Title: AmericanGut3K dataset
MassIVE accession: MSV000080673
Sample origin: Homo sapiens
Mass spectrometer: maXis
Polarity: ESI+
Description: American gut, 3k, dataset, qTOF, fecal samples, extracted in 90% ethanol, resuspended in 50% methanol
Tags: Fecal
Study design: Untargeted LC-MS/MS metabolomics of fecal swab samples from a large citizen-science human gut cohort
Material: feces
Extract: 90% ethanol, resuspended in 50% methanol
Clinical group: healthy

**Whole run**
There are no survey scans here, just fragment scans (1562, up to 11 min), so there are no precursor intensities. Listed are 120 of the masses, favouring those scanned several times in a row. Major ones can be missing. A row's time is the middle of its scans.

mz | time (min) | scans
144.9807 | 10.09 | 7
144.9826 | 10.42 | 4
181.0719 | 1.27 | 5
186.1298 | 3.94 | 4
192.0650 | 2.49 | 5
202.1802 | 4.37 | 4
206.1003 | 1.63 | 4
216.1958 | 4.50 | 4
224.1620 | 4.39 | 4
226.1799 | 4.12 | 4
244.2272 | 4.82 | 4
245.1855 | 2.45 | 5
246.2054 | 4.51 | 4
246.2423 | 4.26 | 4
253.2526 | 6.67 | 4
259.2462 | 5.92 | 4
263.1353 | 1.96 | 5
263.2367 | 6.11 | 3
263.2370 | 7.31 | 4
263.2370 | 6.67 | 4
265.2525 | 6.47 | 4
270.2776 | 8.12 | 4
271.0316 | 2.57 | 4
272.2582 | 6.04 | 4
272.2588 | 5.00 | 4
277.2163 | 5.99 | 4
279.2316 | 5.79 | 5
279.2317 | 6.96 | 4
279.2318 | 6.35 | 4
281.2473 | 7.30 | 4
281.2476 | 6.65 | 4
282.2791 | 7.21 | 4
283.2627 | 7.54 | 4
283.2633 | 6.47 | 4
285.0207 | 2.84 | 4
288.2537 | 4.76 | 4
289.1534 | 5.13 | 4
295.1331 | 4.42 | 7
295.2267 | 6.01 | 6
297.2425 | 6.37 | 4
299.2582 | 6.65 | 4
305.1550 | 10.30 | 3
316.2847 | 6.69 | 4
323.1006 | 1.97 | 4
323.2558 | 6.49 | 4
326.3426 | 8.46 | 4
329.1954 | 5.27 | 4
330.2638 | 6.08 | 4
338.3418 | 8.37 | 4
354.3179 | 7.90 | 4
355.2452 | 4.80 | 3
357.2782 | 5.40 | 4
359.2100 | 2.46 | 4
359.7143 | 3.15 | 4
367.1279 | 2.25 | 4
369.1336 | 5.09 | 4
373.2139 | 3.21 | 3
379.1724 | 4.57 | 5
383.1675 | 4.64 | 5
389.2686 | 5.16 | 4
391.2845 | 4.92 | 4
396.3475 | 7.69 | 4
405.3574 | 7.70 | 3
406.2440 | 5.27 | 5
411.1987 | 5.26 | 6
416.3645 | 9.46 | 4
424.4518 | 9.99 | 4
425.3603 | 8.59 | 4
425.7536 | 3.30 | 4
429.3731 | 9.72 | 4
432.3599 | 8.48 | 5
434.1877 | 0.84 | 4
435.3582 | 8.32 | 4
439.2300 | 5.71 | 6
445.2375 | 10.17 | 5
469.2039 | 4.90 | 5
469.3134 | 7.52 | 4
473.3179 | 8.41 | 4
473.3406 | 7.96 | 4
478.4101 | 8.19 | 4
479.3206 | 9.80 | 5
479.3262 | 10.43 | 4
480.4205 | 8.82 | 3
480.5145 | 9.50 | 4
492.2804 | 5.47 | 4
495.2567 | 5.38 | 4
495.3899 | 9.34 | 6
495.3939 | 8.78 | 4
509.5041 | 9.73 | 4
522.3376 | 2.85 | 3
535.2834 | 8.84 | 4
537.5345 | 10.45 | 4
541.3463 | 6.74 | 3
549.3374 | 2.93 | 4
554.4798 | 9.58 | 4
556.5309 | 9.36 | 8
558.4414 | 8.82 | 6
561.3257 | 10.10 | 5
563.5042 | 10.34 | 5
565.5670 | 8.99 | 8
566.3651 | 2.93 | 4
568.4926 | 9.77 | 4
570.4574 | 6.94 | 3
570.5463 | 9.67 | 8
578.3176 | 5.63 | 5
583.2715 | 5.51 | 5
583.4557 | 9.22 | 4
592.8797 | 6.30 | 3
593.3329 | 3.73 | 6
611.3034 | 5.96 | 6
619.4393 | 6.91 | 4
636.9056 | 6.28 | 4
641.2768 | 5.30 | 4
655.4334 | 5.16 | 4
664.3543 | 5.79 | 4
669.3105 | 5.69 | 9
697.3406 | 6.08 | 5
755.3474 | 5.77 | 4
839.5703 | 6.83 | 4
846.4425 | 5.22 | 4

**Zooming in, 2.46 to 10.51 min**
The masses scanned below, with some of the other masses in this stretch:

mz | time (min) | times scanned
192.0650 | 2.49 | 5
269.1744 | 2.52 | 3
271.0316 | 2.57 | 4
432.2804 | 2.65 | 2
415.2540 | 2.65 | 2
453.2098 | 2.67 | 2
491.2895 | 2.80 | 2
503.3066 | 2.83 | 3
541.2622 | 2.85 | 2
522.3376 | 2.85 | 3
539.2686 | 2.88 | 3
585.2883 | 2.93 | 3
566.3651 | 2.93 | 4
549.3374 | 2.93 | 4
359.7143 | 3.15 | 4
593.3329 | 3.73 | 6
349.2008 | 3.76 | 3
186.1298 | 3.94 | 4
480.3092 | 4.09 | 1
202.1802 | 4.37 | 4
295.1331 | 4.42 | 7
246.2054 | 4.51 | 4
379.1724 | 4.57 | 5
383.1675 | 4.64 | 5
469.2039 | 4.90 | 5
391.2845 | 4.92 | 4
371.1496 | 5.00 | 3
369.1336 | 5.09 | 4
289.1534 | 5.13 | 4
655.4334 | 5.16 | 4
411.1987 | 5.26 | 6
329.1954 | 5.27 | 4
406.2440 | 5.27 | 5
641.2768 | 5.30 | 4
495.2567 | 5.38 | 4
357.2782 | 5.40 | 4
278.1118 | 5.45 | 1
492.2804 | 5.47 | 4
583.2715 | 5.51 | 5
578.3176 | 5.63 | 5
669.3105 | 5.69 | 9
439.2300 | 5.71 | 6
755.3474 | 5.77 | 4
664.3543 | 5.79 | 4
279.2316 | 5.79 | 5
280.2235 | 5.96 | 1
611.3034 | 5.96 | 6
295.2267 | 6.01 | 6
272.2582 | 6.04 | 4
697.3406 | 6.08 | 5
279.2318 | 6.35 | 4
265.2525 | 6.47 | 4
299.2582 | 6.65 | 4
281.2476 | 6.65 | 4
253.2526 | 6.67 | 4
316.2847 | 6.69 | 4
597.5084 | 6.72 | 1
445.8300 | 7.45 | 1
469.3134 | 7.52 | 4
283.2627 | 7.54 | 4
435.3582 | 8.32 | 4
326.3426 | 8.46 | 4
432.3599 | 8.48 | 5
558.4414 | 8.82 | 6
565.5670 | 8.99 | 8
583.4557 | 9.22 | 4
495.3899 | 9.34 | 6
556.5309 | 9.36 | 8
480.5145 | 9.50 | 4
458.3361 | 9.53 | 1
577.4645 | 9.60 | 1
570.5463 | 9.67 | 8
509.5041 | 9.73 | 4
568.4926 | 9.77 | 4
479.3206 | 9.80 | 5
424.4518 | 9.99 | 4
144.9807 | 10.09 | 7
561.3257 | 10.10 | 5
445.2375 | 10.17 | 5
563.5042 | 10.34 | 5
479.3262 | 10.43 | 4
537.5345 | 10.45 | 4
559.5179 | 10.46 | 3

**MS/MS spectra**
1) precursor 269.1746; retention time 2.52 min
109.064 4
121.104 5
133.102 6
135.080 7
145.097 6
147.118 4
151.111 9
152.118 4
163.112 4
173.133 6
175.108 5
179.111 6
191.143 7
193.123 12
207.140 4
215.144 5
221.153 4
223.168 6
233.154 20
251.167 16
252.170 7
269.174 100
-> Composition C15H25O4+; not identified further. This scan alone may not settle the call.

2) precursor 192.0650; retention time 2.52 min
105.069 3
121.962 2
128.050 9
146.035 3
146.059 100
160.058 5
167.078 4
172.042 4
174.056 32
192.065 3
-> [M+H]+ of C10H9NO3, probably (2-oxo-2,3-dihydro-1H-indol-3-yl)acetic acid, O=C(O)CC1C(O)=Nc2ccccc21.
Peak assignments: 128.050 C9H6N+ loss of CH2O2 + H2O; 146.059 C9H8NO+ loss of CH2O2; 174.056 C10H8NO2+ loss of H2O; 192.065 C10H10NO3+ precursor
Ranked candidates for C10H9NO3 [M+H]+: (2-oxo-2,3-dihydro-1H-indol-3-yl)acetic acid, O=C(O)CC1C(O)=Nc2ccccc21, p=77%; 4-hydroxy-1,2-dihydroquinoline-2-carboxylic acid, O=C(O)C1C=C(O)c2ccccc2N1, p=3%; not listed, p=20%

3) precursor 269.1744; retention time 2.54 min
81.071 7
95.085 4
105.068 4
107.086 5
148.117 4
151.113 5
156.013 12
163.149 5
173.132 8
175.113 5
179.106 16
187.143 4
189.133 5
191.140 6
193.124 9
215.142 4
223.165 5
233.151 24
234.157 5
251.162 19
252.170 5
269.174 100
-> Composition C15H25O4+; not identified further.

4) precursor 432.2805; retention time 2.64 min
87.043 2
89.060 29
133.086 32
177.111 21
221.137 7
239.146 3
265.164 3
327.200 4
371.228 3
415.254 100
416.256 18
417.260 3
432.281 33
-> [M+NH4]+ of C18H38O10, probably Nonaethylene glycol, OCCOCCOCCOCCOCCOCCOCCOCCOCCO. Class: Organooxygen compounds.
Peak assignments: 89.060 C4H9O2+; 133.086 C6H13O3+; 327.200 C14H31O8+; 415.254 C18H39O10+ loss of NH3; 432.281 C18H42NO10+ precursor
Ranked candidates for C18H38O10 [M+NH4]+: Nonaethylene glycol, OCCOCCOCCOCCOCCOCCOCCOCCOCCO, p=87%; not listed, p=13%

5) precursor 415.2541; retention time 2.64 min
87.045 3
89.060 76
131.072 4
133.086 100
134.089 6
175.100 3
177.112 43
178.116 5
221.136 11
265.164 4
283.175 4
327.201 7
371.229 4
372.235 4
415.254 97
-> Elutes with scan 4, and together they fit one molecule, C18H38O10, as [M+NH4]+ there and [M+H]+ here. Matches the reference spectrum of Nonaethylene glycol. Formula C18H38O10, ion [M+H]+, structure OCCOCCOCCOCCOCCOCCOCCOCCOCCO.
Peak assignments: 87.045 C4H7O2+; 89.060 C4H9O2+; 133.086 C6H13O3+; 177.112 C8H17O4+; 265.164 C12H25O6+; 283.175 C12H27O7+; 327.201 C14H31O8+ loss of C4H8O2; 371.229 C16H35O9+ loss of C2H4O; 415.254 C18H39O10+ precursor

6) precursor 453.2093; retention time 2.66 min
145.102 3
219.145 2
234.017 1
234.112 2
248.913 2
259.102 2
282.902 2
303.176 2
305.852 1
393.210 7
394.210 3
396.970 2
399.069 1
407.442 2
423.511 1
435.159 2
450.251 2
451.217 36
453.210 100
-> Elutes with scan 4, and the two masses fit one molecule, C18H38O10, as [M+NH4]+ there and [M+K]+ here. That would make the ion C18H38KO10+.

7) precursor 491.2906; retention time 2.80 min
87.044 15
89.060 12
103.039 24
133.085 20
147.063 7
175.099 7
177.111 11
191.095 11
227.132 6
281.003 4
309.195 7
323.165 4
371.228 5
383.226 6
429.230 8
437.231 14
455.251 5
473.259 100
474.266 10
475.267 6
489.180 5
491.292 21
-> Tentative composition C28H44O5P+. This spectrum alone may not be enough to confirm it.

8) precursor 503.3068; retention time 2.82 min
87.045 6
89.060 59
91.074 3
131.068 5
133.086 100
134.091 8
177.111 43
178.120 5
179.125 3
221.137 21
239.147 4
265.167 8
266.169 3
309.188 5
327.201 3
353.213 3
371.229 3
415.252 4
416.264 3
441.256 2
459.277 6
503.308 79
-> [M+H]+ of C22H46O12, probably undecaethylene glycol, OCCOCCOCCOCCOCCOCCOCCOCCOCCOCCOCCO. Class: Organooxygen compounds. This scan alone may not settle the call.
Peak assignments: 87.045 C4H7O2+; 89.060 C4H9O2+; 133.086 C6H13O3+; 415.252 C18H39O10+ loss of C4H8O2; 503.308 C22H47O12+ precursor
Ranked candidates for C22H46O12 [M+H]+: undecaethylene glycol, OCCOCCOCCOCCOCCOCCOCCOCCOCCOCCOCCO, p=78%; not listed, p=22%

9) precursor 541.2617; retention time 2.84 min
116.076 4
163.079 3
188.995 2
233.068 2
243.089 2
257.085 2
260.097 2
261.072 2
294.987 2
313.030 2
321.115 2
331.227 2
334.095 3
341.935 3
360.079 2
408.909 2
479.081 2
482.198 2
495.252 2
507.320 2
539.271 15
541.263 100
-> Comes out with scan 8, and together they fit one molecule, C22H46O12, as [M+H]+ there and [M+K]+ here. The ion is then C22H46KO12+.

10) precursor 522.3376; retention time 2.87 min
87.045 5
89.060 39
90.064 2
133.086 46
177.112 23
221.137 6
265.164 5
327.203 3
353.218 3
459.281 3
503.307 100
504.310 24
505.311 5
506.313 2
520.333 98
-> Low-mass fragments fit 133.086 C6H13O3+, 89.060 C4H9O2+. Often a marker: 133.086 (polyethylene glycol unit), 89.060 (polyethylene glycol unit); isomers are possible.

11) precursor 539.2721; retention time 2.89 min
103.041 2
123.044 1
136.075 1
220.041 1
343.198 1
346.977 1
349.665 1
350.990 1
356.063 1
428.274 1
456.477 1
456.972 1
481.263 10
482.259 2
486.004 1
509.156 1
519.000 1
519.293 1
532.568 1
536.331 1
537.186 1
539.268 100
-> Low-mass fragments fit 123.044 C7H7O2+.

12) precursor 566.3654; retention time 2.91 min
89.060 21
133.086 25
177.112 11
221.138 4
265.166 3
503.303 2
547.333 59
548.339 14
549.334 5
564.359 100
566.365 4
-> Low-mass fragments fit 133.086 C6H13O3+, 89.060 C4H9O2+. Often a marker: 133.086 (polyethylene glycol unit), 89.060 (polyethylene glycol unit); isomers are possible.

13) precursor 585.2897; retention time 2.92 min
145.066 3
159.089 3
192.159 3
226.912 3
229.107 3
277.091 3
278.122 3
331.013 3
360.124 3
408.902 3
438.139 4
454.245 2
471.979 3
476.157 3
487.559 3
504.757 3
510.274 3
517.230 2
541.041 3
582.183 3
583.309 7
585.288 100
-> Tentative composition C24H50KO13+. This scan alone may not settle the call.

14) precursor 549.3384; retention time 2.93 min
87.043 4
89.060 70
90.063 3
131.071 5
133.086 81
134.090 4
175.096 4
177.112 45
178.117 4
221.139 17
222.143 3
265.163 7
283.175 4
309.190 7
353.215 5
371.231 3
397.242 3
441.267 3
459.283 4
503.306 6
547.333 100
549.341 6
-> Low-mass fragments fit 133.086 C6H13O3+, 131.071 C6H11O3+, 89.060 C4H9O2+. Often a marker: 133.086 (polyethylene glycol unit), 89.060 (polyethylene glycol unit); isomers are possible.

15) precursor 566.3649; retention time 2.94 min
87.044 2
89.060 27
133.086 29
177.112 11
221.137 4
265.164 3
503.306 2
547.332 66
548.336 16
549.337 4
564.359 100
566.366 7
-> Low-mass fragments fit 133.086 C6H13O3+, 89.060 C4H9O2+. Often a marker: 133.086 (polyethylene glycol unit), 89.060 (polyethylene glycol unit); isomers are possible.

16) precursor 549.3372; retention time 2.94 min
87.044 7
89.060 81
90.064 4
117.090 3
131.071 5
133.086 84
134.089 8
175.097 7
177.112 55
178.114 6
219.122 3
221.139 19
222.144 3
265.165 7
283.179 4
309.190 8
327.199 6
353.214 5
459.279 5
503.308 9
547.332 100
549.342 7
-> Low-mass fragments fit 133.086 C6H13O3+, 131.071 C6H11O3+, 89.060 C4H9O2+, 87.044 C4H7O2+. Often a marker: 133.086 (polyethylene glycol unit), 89.060 (polyethylene glycol unit); isomers are possible.

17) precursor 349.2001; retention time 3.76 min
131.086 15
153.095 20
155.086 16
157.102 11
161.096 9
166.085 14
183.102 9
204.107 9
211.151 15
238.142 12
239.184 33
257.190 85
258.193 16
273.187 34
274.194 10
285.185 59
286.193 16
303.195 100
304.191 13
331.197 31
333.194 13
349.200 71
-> Composition C20H29O5+; not identified further.
Peak assignments: 131.086 C10H11+; 155.086 C12H11+; 157.102 C12H13+; 161.096 C11H13O+; 183.102 C10H15O3+; 257.190 C18H25O+ loss of C2H4O4; 285.185 C19H25O2+ loss of CH2O2 + H2O; 286.193 C19H26O2+•; 303.195 C19H27O3+ loss of CH2O2; 349.200 C20H29O5+ precursor

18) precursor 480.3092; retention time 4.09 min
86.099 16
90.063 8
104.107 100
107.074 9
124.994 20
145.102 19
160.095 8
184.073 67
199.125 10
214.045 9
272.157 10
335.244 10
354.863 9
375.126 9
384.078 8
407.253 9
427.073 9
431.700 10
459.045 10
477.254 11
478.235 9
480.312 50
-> [M+H]+ of LPC 15:1, C23H46NO7P (rule-based lipid annotation).
Peak assignments: 104.107 C5H14NO+; 145.102 C11H13+; 184.073 C5H15NO4P+; 480.312 C23H47NO7P+ precursor

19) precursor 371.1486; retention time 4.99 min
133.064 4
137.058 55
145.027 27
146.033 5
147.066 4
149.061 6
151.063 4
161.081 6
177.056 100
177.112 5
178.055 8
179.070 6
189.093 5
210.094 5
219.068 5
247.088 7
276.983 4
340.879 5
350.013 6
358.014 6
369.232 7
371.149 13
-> Composition C21H23O6+; not identified further.
Peak assignments: 133.064 C9H9O+; 161.081 C7H13O4+; 177.056 C10H9O3+; 179.070 C10H11O3+; 371.149 C21H23O6+ precursor

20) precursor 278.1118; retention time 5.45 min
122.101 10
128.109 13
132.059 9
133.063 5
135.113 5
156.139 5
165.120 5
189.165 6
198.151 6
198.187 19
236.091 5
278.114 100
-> Low-mass fragments fit 135.113 C5H15N2O2+.

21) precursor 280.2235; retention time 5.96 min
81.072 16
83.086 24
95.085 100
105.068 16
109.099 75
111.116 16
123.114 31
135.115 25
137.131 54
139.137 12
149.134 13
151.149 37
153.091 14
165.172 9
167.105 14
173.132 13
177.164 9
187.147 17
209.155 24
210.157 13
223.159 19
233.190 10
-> Low-mass fragments fit 111.116 C8H15+, 83.086 C6H11+.

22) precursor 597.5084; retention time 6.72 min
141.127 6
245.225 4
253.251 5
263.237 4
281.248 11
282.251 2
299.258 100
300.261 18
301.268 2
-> Composition C36H69O6+; not identified further. Class: Fatty Acyls.
Peak assignments: 141.127 C9H17O+; 281.248 C18H33O2+; 299.258 C18H35O3+

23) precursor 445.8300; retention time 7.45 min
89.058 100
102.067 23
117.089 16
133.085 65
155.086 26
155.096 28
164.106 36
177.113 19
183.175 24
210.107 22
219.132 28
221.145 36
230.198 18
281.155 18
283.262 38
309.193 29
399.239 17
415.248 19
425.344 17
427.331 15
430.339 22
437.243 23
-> No annotation.

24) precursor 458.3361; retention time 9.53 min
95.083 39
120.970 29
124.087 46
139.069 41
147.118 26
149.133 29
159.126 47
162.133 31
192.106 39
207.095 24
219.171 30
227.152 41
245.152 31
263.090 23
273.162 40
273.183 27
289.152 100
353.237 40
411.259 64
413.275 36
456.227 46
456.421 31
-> Low-mass fragments fit 149.133 C11H17+, 124.087 C6H10N3+.

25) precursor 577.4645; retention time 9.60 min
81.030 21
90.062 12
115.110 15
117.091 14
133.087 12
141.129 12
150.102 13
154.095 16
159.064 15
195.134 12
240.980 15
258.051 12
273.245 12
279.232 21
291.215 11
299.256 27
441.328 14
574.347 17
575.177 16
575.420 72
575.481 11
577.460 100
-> Low-mass fragments fit 150.102 C8H12N3+, 117.091 C6H13O2+.

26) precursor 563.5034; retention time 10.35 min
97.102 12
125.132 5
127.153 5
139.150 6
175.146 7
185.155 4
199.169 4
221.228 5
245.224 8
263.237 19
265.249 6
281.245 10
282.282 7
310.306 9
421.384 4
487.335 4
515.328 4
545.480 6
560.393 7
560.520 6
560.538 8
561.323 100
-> Tentative composition C36H67O4+. Some main peaks are unassigned, so the spectrum may be mixed.

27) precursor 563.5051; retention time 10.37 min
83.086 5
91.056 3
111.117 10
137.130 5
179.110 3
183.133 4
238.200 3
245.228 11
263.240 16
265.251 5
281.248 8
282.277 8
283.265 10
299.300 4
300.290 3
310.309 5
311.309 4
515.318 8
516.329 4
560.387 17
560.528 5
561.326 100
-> Composition C36H67O4+; not identified further. This scan alone may not settle the call. Some main peaks are unassigned, so the spectrum may be mixed.

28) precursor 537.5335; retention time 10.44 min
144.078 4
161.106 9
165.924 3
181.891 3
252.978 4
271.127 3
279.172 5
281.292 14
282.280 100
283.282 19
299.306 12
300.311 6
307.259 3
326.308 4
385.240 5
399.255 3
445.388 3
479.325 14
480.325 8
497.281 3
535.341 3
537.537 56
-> [M+H]+ of C34H68N2O2; a weak lead is N-[2-(hexadecanoylamino)ethyl]hexadecanamide, CCCCCCCCCCCCCCCC(=O)NCCNC(=O)CCCCCCCCCCCCCCC or something close to it. Class: Fatty Acyls. This scan alone may not settle the call.
Peak assignments: 282.280 C18H36NO+; 299.306 C18H39N2O+; 537.537 C34H69N2O2+ precursor

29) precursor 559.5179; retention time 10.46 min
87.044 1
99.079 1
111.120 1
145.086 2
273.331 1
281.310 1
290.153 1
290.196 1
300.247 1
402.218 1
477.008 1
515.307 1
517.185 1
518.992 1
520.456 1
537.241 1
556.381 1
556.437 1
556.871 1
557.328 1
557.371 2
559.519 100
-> Elutes with scan 28, and together they fit one molecule, C34H68N2O2, as [M+H]+ there and [M+Na]+ here. That would make the ion C34H68N2NaO2+.

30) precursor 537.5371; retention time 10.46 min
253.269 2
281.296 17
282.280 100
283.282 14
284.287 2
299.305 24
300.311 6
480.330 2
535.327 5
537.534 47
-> Likely formula C34H68N2O2 ([M+H]+, ion C34H69N2O2+). This scan alone may not settle the call.
Peak assignments: 282.280 C18H36NO+; 299.305 C18H39N2O+; 537.534 C34H69N2O2+ precursor
Ranked candidates for C34H68N2O2 [M+H]+: N-[2-(hexadecanoylamino)ethyl]hexadecanamide, CCCCCCCCCCCCCCCC(=O)NCCNC(=O)CCCCCCCCCCCCCCC, p=45%; not listed, p=55%

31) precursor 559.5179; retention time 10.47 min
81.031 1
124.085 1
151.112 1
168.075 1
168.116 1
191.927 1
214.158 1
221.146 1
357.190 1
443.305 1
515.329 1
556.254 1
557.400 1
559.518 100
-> Appears at about the same time as scan 28, and the two masses fit one molecule, C34H68N2O2, as [M+H]+ there and [M+Na]+ here. That would make the ion C34H68N2NaO2+.

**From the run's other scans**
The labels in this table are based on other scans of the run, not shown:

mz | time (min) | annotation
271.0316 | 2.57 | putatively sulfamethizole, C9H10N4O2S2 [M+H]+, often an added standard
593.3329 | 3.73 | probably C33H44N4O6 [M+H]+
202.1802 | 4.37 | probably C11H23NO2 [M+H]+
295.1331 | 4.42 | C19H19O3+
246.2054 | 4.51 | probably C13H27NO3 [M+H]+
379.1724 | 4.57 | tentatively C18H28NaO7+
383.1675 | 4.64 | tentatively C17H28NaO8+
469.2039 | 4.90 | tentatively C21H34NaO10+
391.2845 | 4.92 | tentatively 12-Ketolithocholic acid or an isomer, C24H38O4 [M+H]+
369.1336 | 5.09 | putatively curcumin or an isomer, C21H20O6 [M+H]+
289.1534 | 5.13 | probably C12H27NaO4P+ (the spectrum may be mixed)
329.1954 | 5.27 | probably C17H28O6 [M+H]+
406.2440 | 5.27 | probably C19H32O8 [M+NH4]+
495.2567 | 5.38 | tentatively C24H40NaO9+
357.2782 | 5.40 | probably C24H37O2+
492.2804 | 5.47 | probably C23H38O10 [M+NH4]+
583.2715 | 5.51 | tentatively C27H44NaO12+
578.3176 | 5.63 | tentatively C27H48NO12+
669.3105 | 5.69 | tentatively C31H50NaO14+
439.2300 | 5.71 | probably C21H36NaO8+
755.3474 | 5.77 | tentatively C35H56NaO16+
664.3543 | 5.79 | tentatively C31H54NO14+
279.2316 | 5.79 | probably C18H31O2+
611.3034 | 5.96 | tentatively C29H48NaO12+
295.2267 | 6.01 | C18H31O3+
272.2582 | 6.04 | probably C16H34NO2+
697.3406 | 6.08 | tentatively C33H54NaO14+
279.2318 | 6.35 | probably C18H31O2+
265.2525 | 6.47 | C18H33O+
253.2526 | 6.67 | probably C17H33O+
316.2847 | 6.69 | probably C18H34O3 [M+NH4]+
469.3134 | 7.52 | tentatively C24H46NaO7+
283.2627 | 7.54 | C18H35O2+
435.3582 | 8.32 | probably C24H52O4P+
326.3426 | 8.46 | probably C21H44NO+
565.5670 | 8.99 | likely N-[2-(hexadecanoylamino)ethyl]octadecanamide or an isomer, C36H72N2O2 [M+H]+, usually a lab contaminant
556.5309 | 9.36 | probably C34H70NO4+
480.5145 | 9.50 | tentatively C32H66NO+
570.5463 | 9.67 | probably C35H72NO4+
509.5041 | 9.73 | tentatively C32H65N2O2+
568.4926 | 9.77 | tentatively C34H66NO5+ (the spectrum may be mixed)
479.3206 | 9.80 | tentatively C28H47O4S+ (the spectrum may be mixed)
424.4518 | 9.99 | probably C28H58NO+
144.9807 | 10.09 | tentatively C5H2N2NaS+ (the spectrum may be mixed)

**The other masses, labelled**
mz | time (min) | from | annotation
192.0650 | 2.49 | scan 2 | likely (2-oxo-2,3-dihydro-1H-indol-3-yl)acetic acid, C10H9NO3 [M+H]+
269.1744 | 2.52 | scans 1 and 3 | probably C15H25O4+
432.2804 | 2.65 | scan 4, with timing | probably [M+NH4]+ of the molecule that gives 415.2540 (putatively Nonaethylene glycol), usually a lab contaminant
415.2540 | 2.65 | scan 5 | putatively Nonaethylene glycol, C18H38O10 [M+H]+, usually a lab contaminant
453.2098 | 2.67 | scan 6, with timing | probably [M+K]+ of the molecule that gives 415.2540 (putatively Nonaethylene glycol), usually a lab contaminant
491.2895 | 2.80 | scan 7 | tentatively C28H44O5P+
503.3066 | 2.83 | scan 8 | likely undecaethylene glycol, C22H46O12 [M+H]+, usually a lab contaminant
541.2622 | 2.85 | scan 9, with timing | probably [M+K]+ of the molecule that gives 503.3066 (likely undecaethylene glycol), usually a lab contaminant
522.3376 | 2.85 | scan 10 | unknown
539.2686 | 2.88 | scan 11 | unknown
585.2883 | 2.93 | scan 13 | tentatively C24H50KO13+
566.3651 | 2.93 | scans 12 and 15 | unknown
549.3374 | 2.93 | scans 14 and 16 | unknown
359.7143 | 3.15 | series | likely an ethoxylated polymer, in a series with steps of C2H4O
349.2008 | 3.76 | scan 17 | C20H29O5+
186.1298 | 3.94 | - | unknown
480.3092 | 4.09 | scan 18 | LPC 15:1, C23H46NO7P [M+H]+
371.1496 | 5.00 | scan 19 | C21H23O6+
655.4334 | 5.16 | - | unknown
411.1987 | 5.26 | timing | probably [M+Na]+ of the molecule that gives 406.2440 (C19H32O8)
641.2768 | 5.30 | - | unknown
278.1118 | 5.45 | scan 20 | unknown
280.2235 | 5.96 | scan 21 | unknown
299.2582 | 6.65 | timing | probably [M+H]+ of the molecule that gives 316.2847 (C18H34O3)
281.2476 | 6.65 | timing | probably [M+H-H2O]+ of the molecule that gives 316.2847 (C18H34O3)
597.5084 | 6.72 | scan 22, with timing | probably [2M+H]+ of the molecule that gives 316.2847 (C18H34O3)
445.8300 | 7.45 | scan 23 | unknown
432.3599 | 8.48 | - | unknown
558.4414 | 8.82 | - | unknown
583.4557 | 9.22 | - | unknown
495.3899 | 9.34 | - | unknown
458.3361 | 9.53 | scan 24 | unknown
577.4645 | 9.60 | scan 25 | unknown
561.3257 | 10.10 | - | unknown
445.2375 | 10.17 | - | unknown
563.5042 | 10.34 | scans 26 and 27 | tentatively C36H67O4+ (the spectrum may be mixed)
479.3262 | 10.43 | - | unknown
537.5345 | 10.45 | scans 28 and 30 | tentatively N-[2-(hexadecanoylamino)ethyl]hexadecanamide or an isomer, C34H68N2O2 [M+H]+, usually a lab contaminant
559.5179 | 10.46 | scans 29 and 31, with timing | probably [M+Na]+ of the molecule that gives 537.5345 (tentatively N-[2-(hexadecanoylamino)ethyl]hexadecanamide or an isomer), usually a lab contaminant

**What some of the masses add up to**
- At 2.65 min, 3 masses probably come from one molecule, putatively Nonaethylene glycol (C18H38O10), usually a lab contaminant: 415.2540 [M+H]+, 432.2804 [M+NH4]+ and 453.2098 [M+K]+.
- At 2.83 min, 2 masses probably come from one molecule, likely undecaethylene glycol (C22H46O12), usually a lab contaminant: 503.3066 [M+H]+ and 541.2622 [M+K]+.
- At 5.27 min, 2 masses probably come from one molecule, C19H32O8: 406.2440 [M+NH4]+ and 411.1987 [M+Na]+.
- At 6.69 min, 4 masses probably come from one molecule, C18H34O3: 316.2847 [M+NH4]+, 299.2582 [M+H]+, 281.2476 [M+H-H2O]+ and 597.5084 [2M+H]+.
- At 10.45 min, 2 masses probably come from one molecule, tentatively N-[2-(hexadecanoylamino)ethyl]hexadecanamide or an isomer (C34H68N2O2), usually a lab contaminant: 537.5345 [M+H]+ and 559.5179 [M+Na]+.